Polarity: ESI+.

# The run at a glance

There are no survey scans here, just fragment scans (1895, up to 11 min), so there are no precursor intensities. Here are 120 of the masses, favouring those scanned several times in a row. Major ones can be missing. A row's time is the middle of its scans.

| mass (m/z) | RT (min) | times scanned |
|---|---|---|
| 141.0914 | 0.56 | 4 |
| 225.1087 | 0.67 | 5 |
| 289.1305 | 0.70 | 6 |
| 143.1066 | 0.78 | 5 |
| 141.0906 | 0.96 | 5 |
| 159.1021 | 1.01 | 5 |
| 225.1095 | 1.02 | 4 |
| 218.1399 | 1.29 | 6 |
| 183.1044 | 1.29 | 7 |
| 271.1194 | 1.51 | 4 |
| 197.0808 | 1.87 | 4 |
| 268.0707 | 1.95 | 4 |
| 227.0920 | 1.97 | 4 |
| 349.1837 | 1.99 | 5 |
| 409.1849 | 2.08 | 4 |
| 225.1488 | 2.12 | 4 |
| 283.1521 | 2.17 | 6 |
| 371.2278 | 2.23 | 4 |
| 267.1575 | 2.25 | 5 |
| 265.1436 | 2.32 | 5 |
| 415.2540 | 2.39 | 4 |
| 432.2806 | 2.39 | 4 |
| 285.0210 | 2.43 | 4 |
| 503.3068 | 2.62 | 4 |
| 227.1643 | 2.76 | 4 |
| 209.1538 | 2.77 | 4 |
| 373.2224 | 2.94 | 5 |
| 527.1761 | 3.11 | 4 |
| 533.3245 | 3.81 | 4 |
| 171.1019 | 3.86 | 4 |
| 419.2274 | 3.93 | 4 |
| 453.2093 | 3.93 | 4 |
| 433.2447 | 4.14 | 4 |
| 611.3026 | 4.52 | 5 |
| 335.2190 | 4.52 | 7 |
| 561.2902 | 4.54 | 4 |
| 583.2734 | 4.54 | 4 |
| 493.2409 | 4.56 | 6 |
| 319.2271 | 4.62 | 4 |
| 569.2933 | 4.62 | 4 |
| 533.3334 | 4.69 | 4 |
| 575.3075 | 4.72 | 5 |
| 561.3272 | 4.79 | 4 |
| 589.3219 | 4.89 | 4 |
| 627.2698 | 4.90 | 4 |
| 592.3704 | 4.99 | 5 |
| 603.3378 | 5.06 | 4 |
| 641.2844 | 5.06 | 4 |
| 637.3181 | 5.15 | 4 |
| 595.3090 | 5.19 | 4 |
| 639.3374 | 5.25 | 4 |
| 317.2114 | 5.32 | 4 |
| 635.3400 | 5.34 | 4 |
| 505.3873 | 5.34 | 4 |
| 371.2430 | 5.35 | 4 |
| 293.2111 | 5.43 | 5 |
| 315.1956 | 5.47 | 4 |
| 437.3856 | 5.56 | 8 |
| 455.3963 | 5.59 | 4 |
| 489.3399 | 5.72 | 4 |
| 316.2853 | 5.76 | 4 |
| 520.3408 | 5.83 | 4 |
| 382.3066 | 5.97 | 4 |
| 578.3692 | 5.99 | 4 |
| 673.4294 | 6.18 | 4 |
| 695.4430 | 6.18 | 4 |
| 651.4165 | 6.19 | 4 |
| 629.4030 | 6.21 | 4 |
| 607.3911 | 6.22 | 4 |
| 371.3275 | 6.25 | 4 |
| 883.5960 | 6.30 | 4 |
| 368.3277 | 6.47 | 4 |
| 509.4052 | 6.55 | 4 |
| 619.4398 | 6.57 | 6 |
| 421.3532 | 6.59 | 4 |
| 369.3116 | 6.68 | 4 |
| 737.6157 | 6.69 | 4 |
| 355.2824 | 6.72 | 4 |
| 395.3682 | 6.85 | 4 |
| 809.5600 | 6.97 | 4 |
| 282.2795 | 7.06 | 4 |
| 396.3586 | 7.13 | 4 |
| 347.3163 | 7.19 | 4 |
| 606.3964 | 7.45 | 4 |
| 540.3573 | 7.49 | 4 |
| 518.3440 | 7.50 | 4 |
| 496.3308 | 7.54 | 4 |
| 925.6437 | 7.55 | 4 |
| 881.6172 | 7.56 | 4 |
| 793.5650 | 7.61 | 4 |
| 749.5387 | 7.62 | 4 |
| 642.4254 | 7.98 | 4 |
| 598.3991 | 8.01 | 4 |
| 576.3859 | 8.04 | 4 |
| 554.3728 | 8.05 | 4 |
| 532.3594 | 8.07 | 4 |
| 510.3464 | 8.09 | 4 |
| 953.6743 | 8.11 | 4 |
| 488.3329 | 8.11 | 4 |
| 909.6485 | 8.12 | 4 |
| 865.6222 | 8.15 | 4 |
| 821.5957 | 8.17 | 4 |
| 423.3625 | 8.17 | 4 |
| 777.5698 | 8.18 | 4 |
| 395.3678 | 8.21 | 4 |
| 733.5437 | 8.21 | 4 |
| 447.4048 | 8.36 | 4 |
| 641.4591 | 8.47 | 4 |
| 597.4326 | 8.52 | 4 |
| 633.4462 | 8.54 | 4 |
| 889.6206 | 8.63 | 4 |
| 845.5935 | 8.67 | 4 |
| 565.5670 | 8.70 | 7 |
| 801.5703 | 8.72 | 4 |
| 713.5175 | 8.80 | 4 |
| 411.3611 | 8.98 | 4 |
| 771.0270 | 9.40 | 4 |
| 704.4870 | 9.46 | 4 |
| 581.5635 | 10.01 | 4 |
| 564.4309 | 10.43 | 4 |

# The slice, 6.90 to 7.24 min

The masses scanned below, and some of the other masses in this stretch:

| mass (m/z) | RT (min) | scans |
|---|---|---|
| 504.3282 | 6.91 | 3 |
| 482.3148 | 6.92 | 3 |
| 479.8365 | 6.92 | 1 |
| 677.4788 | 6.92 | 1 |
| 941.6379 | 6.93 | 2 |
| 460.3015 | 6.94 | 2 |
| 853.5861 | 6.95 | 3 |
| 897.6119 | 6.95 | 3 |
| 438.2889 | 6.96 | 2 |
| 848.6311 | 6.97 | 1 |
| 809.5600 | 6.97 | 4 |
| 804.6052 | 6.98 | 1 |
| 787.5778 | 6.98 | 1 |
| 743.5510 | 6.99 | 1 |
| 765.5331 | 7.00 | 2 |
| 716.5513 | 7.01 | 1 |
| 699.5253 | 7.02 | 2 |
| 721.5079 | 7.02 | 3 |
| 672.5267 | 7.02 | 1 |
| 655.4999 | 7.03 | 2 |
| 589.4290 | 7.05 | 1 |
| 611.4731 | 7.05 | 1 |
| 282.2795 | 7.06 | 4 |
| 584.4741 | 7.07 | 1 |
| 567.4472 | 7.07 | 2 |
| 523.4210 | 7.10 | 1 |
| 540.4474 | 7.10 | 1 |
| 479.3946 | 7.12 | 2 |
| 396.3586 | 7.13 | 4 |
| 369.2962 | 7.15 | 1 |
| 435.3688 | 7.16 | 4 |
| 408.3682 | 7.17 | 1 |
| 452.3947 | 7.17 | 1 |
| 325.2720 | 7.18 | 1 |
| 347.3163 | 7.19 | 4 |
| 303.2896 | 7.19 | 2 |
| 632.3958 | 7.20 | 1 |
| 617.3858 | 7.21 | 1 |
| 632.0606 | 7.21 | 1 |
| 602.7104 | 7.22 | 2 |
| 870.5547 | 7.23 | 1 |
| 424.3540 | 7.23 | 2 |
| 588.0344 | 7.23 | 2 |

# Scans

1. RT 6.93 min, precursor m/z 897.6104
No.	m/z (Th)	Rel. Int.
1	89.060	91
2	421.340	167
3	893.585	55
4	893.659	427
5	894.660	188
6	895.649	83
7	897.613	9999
Best ion formula, uncertain: C44H90NaO16+. Another ion of the same compound would help confirm this.

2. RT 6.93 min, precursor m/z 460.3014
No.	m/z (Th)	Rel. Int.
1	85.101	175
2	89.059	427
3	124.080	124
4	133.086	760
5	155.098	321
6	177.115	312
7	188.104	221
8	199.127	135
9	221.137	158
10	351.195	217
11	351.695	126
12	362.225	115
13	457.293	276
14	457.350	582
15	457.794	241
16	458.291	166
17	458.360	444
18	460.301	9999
Small ions: 89.059 C4H9O2+, 85.101 C6H13+. No confident formula. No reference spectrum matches.

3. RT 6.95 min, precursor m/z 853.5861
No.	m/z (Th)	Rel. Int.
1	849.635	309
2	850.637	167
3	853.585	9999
Best ion formula, uncertain: C42H86NaO15+. Another ion of the same compound would help confirm this.

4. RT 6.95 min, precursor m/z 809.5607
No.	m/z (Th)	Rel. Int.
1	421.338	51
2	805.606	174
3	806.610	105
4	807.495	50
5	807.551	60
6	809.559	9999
Best ion formula, uncertain: C40H82NaO14+. Another ion of the same compound would help confirm this.

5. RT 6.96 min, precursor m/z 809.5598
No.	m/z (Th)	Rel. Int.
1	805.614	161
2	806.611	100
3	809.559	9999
Best ion formula, uncertain: C40H82NaO14+. Another ion of the same compound would help confirm this.

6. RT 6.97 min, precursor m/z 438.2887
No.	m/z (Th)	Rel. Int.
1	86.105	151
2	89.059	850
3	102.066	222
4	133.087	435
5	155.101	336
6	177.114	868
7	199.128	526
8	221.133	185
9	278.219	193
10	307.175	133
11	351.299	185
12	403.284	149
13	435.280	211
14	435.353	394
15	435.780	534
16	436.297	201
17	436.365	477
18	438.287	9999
Small ions: 102.066 C3H8N3O+. No confident formula. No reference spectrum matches.

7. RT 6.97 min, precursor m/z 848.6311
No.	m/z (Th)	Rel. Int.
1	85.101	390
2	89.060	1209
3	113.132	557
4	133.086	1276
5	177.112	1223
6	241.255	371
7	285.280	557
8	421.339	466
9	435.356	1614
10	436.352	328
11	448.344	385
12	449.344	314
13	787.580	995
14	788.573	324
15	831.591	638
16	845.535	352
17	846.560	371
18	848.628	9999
Best ion formula, uncertain: C42H90NO15+. A better scan would help confirm this. Estimated probability 0.73.

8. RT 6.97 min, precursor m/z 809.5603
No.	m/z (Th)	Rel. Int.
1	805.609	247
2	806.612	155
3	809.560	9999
Best ion formula, uncertain: C40H82NaO14+. Another ion of the same compound would help confirm this.

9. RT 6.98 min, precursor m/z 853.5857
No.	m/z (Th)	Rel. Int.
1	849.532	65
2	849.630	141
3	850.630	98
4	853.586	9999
Best ion formula, uncertain: C42H86NaO15+. Another ion of the same compound would help confirm this.

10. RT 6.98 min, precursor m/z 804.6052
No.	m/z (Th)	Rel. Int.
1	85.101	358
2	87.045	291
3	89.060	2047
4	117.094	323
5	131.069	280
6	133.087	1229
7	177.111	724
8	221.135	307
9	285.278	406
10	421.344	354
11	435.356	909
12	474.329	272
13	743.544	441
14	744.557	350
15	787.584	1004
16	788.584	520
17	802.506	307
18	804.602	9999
Best ion formula, uncertain: C40H86NO14+. A better scan would help confirm this.

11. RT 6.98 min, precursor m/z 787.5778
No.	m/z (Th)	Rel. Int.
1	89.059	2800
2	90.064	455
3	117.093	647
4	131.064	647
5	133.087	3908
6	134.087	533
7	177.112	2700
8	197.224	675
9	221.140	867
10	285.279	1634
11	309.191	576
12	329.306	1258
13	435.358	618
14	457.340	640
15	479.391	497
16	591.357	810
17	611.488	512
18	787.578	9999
Small ions: 89.059 C4H9O2+. No confident formula. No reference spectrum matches.

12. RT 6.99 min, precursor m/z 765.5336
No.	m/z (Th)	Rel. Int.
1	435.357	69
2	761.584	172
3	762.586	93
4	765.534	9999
Best ion formula, uncertain: C38H78NaO13+. Another ion of the same compound would help confirm this.

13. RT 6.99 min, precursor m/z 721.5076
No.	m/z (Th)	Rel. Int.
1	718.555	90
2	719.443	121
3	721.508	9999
Best ion formula, uncertain: C36H74NaO12+. Another ion of the same compound would help confirm this.

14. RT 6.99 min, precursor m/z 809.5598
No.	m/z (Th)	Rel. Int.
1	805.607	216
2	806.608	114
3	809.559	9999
Best ion formula, uncertain: C40H82NaO14+. Another ion of the same compound would help confirm this.

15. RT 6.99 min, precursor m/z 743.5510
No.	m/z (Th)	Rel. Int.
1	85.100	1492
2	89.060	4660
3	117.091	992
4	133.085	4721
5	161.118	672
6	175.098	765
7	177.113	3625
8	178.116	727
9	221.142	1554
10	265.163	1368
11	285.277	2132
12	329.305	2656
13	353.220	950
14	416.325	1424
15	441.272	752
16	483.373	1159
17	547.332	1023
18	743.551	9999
Best ion formula, uncertain: C38H79O13+. A better scan would help confirm this.

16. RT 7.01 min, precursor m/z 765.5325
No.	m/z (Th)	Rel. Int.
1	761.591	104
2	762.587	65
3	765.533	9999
Best ion formula, uncertain: C38H78NaO13+. Another ion of the same compound would help confirm this.

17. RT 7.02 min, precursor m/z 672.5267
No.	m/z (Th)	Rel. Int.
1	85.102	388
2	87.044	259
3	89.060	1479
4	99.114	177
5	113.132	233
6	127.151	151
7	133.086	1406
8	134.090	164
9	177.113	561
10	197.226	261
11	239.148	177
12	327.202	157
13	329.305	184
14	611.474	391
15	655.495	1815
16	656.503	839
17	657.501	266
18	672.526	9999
Likely formula C34H70O11 ([M+NH4]+, ion C34H74NO11+). Estimated probability 0.93.
Ranked candidates for C34H70O11 [M+NH4]+:
- CCCCCCCCCCCCCCOCCOCCOCCOCCOCCOCCOCCOCCOCCOCCO: 49%
- none of these: 51%

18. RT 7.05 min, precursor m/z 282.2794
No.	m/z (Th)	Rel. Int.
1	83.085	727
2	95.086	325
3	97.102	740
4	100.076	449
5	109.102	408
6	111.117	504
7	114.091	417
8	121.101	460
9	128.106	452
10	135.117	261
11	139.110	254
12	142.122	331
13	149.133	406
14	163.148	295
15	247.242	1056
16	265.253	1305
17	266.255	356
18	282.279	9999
Neutral losses: NH3 to 265.253, H2O + NH3 to 247.242. Likely formula C18H35NO ([M+H]+, ion C18H36NO+). Estimated probability 0.87. Class: Fatty Acyls.

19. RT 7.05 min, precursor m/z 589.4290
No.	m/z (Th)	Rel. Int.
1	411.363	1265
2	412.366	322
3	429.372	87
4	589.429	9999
Best ion formula, uncertain: C30H62NaO9+. Another ion of the same compound would help confirm this.

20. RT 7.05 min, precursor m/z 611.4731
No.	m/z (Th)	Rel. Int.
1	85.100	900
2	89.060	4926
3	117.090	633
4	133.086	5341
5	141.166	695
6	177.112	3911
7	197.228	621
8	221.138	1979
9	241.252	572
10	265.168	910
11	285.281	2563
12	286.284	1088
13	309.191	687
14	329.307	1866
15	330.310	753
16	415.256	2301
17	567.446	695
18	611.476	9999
Likely CCCCCCCCCCCCCCOCCOCCOCCOCCOCCOCCOCCOCCOCCO or a close isomer (C32H66O10, [M+H]+). Estimated probability 0.72.

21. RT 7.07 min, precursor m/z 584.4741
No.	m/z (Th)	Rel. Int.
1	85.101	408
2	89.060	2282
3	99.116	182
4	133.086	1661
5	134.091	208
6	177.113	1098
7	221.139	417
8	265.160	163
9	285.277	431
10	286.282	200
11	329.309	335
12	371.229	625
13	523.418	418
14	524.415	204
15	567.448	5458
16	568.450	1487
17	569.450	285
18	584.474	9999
Neutral losses: NH3 to 567.448. Assigned ions: 567.448 C30H63O9+, 89.060 C4H9O2+. Tentatively CCCCCCCCCCCCCCOCCOCCOCCOCCOCCOCCOCCOCCO or a related isomer (C30H62O9, [M+NH4]+). Estimated probability 0.51. Class: Organooxygen compounds.

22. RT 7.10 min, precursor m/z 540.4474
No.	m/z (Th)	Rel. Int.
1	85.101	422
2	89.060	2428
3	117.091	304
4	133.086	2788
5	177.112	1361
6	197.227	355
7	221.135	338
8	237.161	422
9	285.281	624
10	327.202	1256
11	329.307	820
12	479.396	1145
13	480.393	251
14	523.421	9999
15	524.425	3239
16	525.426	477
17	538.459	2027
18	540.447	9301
Neutral losses: NH3 to 523.421. Best ion formula, uncertain: C28H62NO8+. A better scan would help confirm this. Estimated probability 0.73.
Ranked candidates for C28H58O8 [M+NH4]+:
- CCCCCCCCCCCCCCOCCOCCOCCOCCOCCOCCOCCO: 24%
- none of these: 76%

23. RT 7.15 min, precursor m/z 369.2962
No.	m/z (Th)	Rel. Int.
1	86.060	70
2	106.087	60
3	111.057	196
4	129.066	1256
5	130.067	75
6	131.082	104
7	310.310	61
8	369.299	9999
The ion is C20H42NaO4+. Another ion of the same compound would help confirm this.

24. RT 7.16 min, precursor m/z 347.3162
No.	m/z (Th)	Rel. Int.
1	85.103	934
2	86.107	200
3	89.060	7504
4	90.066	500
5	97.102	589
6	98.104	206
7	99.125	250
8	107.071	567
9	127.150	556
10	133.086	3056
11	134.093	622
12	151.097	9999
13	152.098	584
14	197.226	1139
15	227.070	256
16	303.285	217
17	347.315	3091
Likely formula C20H42O4 ([M+H]+, ion C20H43O4+). A better scan would help confirm this. Estimated probability 0.85.
Ranked candidates for C20H42O4 [M+H]+:
- 2-[2-(2-tetradecoxyethoxy)ethoxy]ethanol, CCCCCCCCCCCCCCOCCOCCOCCO: 34%
- 2-[2-(2-tetradecan-5-yloxyethoxy)ethoxy]ethanol, CCCCCCCCCC(CCCC)OCCOCCOCCO: 3%
- none of these: 63%

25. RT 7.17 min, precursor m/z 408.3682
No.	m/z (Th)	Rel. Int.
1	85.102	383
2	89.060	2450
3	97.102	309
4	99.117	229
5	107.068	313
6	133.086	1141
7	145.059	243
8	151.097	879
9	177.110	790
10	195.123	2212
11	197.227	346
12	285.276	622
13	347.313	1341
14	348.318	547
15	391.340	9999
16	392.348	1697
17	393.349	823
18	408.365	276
Tentatively 2-[2-[2-(2-tetradecoxyethoxy)ethoxy]ethoxy]ethanol, CCCCCCCCCCCCCCOCCOCCOCCOCCO or a related isomer (C22H46O5, [M+NH4]+). Estimated probability 0.63. Class: Organooxygen compounds. A better scan would help confirm this.

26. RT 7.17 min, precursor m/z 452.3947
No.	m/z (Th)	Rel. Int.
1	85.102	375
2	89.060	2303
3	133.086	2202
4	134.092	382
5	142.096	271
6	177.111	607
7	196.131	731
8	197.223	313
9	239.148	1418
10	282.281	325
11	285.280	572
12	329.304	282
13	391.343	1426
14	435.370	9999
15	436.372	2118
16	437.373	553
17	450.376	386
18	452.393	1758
The ion is C24H54NO6+.

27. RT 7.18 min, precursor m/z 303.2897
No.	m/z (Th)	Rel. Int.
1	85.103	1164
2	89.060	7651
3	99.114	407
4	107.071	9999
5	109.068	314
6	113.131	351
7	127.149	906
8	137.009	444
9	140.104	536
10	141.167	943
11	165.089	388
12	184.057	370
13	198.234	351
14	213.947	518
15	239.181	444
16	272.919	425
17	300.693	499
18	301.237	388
Best ion formula, uncertain: C18H39O3+. A better scan would help confirm this. Estimated probability 0.77.
Ranked candidates for C18H38O3 [M+H]+:
- 2-(2-tetradecoxyethoxy)ethanol, CCCCCCCCCCCCCCOCCOCCO: 10%
- 2-methoxy-3-tetradecoxypropan-1-ol, CCCCCCCCCCCCCCOCC(CO)OC: 6%
- 2-(2-tetradecan-4-yloxyethoxy)ethanol, CCCCCCCCCCC(CCC)OCCOCCO: 5%
- 2-(2-tetradecan-7-yloxyethoxy)ethanol, CCCCCCCC(CCCCCC)OCCOCCO: 3%
- 2-[2-(8-ethyldodecan-6-yloxy)ethoxy]ethanol, CCCCCC(CC(CC)CCCC)OCCOCCO: 3%
- none of these: 73%

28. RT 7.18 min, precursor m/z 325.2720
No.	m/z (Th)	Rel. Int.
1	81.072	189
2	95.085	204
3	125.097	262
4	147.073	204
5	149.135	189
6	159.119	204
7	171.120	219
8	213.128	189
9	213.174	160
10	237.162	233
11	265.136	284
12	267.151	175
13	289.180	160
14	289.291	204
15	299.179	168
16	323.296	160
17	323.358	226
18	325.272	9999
The ion is C18H38NaO3+. Another ion of the same compound would help confirm this.

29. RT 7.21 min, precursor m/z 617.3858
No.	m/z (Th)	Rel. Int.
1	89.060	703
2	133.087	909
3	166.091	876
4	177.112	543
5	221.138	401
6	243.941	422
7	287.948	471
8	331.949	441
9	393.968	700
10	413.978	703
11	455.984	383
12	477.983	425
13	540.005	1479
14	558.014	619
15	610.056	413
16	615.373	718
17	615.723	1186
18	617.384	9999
Small ions: 89.060 C4H9O2+. No confident formula. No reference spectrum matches.

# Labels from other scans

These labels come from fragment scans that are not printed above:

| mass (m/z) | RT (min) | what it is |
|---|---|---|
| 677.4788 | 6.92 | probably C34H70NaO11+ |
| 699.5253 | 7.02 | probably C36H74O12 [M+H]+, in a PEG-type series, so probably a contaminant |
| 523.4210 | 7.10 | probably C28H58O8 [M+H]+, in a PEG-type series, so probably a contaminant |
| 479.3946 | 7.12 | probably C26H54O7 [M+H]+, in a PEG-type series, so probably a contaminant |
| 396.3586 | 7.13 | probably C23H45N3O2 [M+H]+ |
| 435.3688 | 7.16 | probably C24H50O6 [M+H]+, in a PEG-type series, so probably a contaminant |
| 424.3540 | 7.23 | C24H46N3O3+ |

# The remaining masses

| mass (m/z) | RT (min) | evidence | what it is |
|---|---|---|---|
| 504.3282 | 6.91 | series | probably an ethoxylated polymer, in a series with steps of C2H4O |
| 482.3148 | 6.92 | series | probably an ethoxylated polymer, in a series with steps of C2H4O |
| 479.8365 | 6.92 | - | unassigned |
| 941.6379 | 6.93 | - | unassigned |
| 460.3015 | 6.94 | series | probably an ethoxylated polymer, in a series with steps of C2H4O |
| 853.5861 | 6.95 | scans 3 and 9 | tentatively C42H86NaO15+ |
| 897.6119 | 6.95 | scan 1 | tentatively C44H90NaO16+ |
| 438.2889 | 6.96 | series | probably an ethoxylated polymer, in a series with steps of C2H4O |
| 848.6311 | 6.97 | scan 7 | tentatively C42H90NO15+ |
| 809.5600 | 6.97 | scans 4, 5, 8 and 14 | tentatively C40H82NaO14+ |
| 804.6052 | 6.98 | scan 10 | tentatively C40H86NO14+ |
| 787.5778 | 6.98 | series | probably an ethoxylated polymer, in a series with steps of C2H4O |
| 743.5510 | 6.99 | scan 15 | tentatively C38H79O13+, in a PEG-type series, so probably a contaminant |
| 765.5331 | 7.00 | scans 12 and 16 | tentatively C38H78NaO13+ |
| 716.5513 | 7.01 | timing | probably [M+NH4]+ of the molecule that gives 699.5253 (C36H74O12), in a PEG-type series, so probably a contaminant |
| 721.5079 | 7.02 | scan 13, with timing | probably [M+Na]+ of the molecule that gives 699.5253 (C36H74O12), in a PEG-type series, so probably a contaminant |
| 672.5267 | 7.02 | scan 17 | probably C34H70O11 [M+NH4]+ |
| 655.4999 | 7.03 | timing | probably [M+H]+ of the molecule that gives 672.5267 (C34H70O11) |
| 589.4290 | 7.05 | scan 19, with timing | probably [M+Na]+ of the molecule that gives 584.4741 (tentatively CCCCCCCCCCCCCCOCCOCCOCCOCCOCCOCCOCCOCCO or an isomer), usually a lab contaminant |
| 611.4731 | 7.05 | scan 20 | likely CCCCCCCCCCCCCCOCCOCCOCCOCCOCCOCCOCCOCCOCCO or an isomer, C32H66O10 [M+H]+, usually a lab contaminant |
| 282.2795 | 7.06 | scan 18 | probably C18H35NO [M+H]+ |
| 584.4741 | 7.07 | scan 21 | tentatively CCCCCCCCCCCCCCOCCOCCOCCOCCOCCOCCOCCOCCO or an isomer, C30H62O9 [M+NH4]+, usually a lab contaminant |
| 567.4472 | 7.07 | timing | probably [M+H]+ of the molecule that gives 584.4741 (tentatively CCCCCCCCCCCCCCOCCOCCOCCOCCOCCOCCOCCOCCO or an isomer), usually a lab contaminant |
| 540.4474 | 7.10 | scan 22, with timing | probably [M+NH4]+ of the molecule that gives 523.4210 (C28H58O8), in a PEG-type series, so probably a contaminant |
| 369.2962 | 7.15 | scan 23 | probably C20H42NaO4+ |
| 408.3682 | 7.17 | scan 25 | tentatively 2-[2-[2-(2-tetradecoxyethoxy)ethoxy]ethoxy]ethanol or an isomer, C22H46O5 [M+NH4]+, usually a lab contaminant |
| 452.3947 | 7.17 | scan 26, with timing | probably [M+NH4]+ of the molecule that gives 435.3688 (C24H50O6), in a PEG-type series, so probably a contaminant |
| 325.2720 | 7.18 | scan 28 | probably C18H38NaO3+ |
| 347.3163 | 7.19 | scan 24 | probably C20H42O4 [M+H]+ |
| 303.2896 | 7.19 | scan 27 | tentatively C18H39O3+ |
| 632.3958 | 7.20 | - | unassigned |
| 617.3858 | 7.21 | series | probably an ethoxylated polymer, in a series with steps of C2H4O |
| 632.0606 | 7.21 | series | probably an ethoxylated polymer, in a series with steps of C2H4O |
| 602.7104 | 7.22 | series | probably an ethoxylated polymer, in a series with steps of C2H4O |
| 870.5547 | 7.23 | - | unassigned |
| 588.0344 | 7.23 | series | probably an ethoxylated polymer, in a series with steps of C2H4O |

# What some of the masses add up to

- At 7.02 min, 3 masses probably come from one molecule, C36H74O12, in a PEG-type series, so probably a contaminant: 699.5253 [M+H]+, 721.5079 [M+Na]+ and 716.5513 [M+NH4]+.
- At 7.02 min, 2 masses probably come from one molecule, C34H70O11: 672.5267 [M+NH4]+ and 655.4999 [M+H]+.
- At 7.07 min, 3 masses probably come from one molecule, tentatively CCCCCCCCCCCCCCOCCOCCOCCOCCOCCOCCOCCOCCO or an isomer (C30H62O9), usually a lab contaminant: 584.4741 [M+NH4]+, 567.4472 [M+H]+ and 589.4290 [M+Na]+.
- At 7.10 min, 2 masses probably come from one molecule, C28H58O8, in a PEG-type series, so probably a contaminant: 523.4210 [M+H]+ and 540.4474 [M+NH4]+.
- At 7.16 min, 2 masses probably come from one molecule, C24H50O6, in a PEG-type series, so probably a contaminant: 435.3688 [M+H]+ and 452.3947 [M+NH4]+.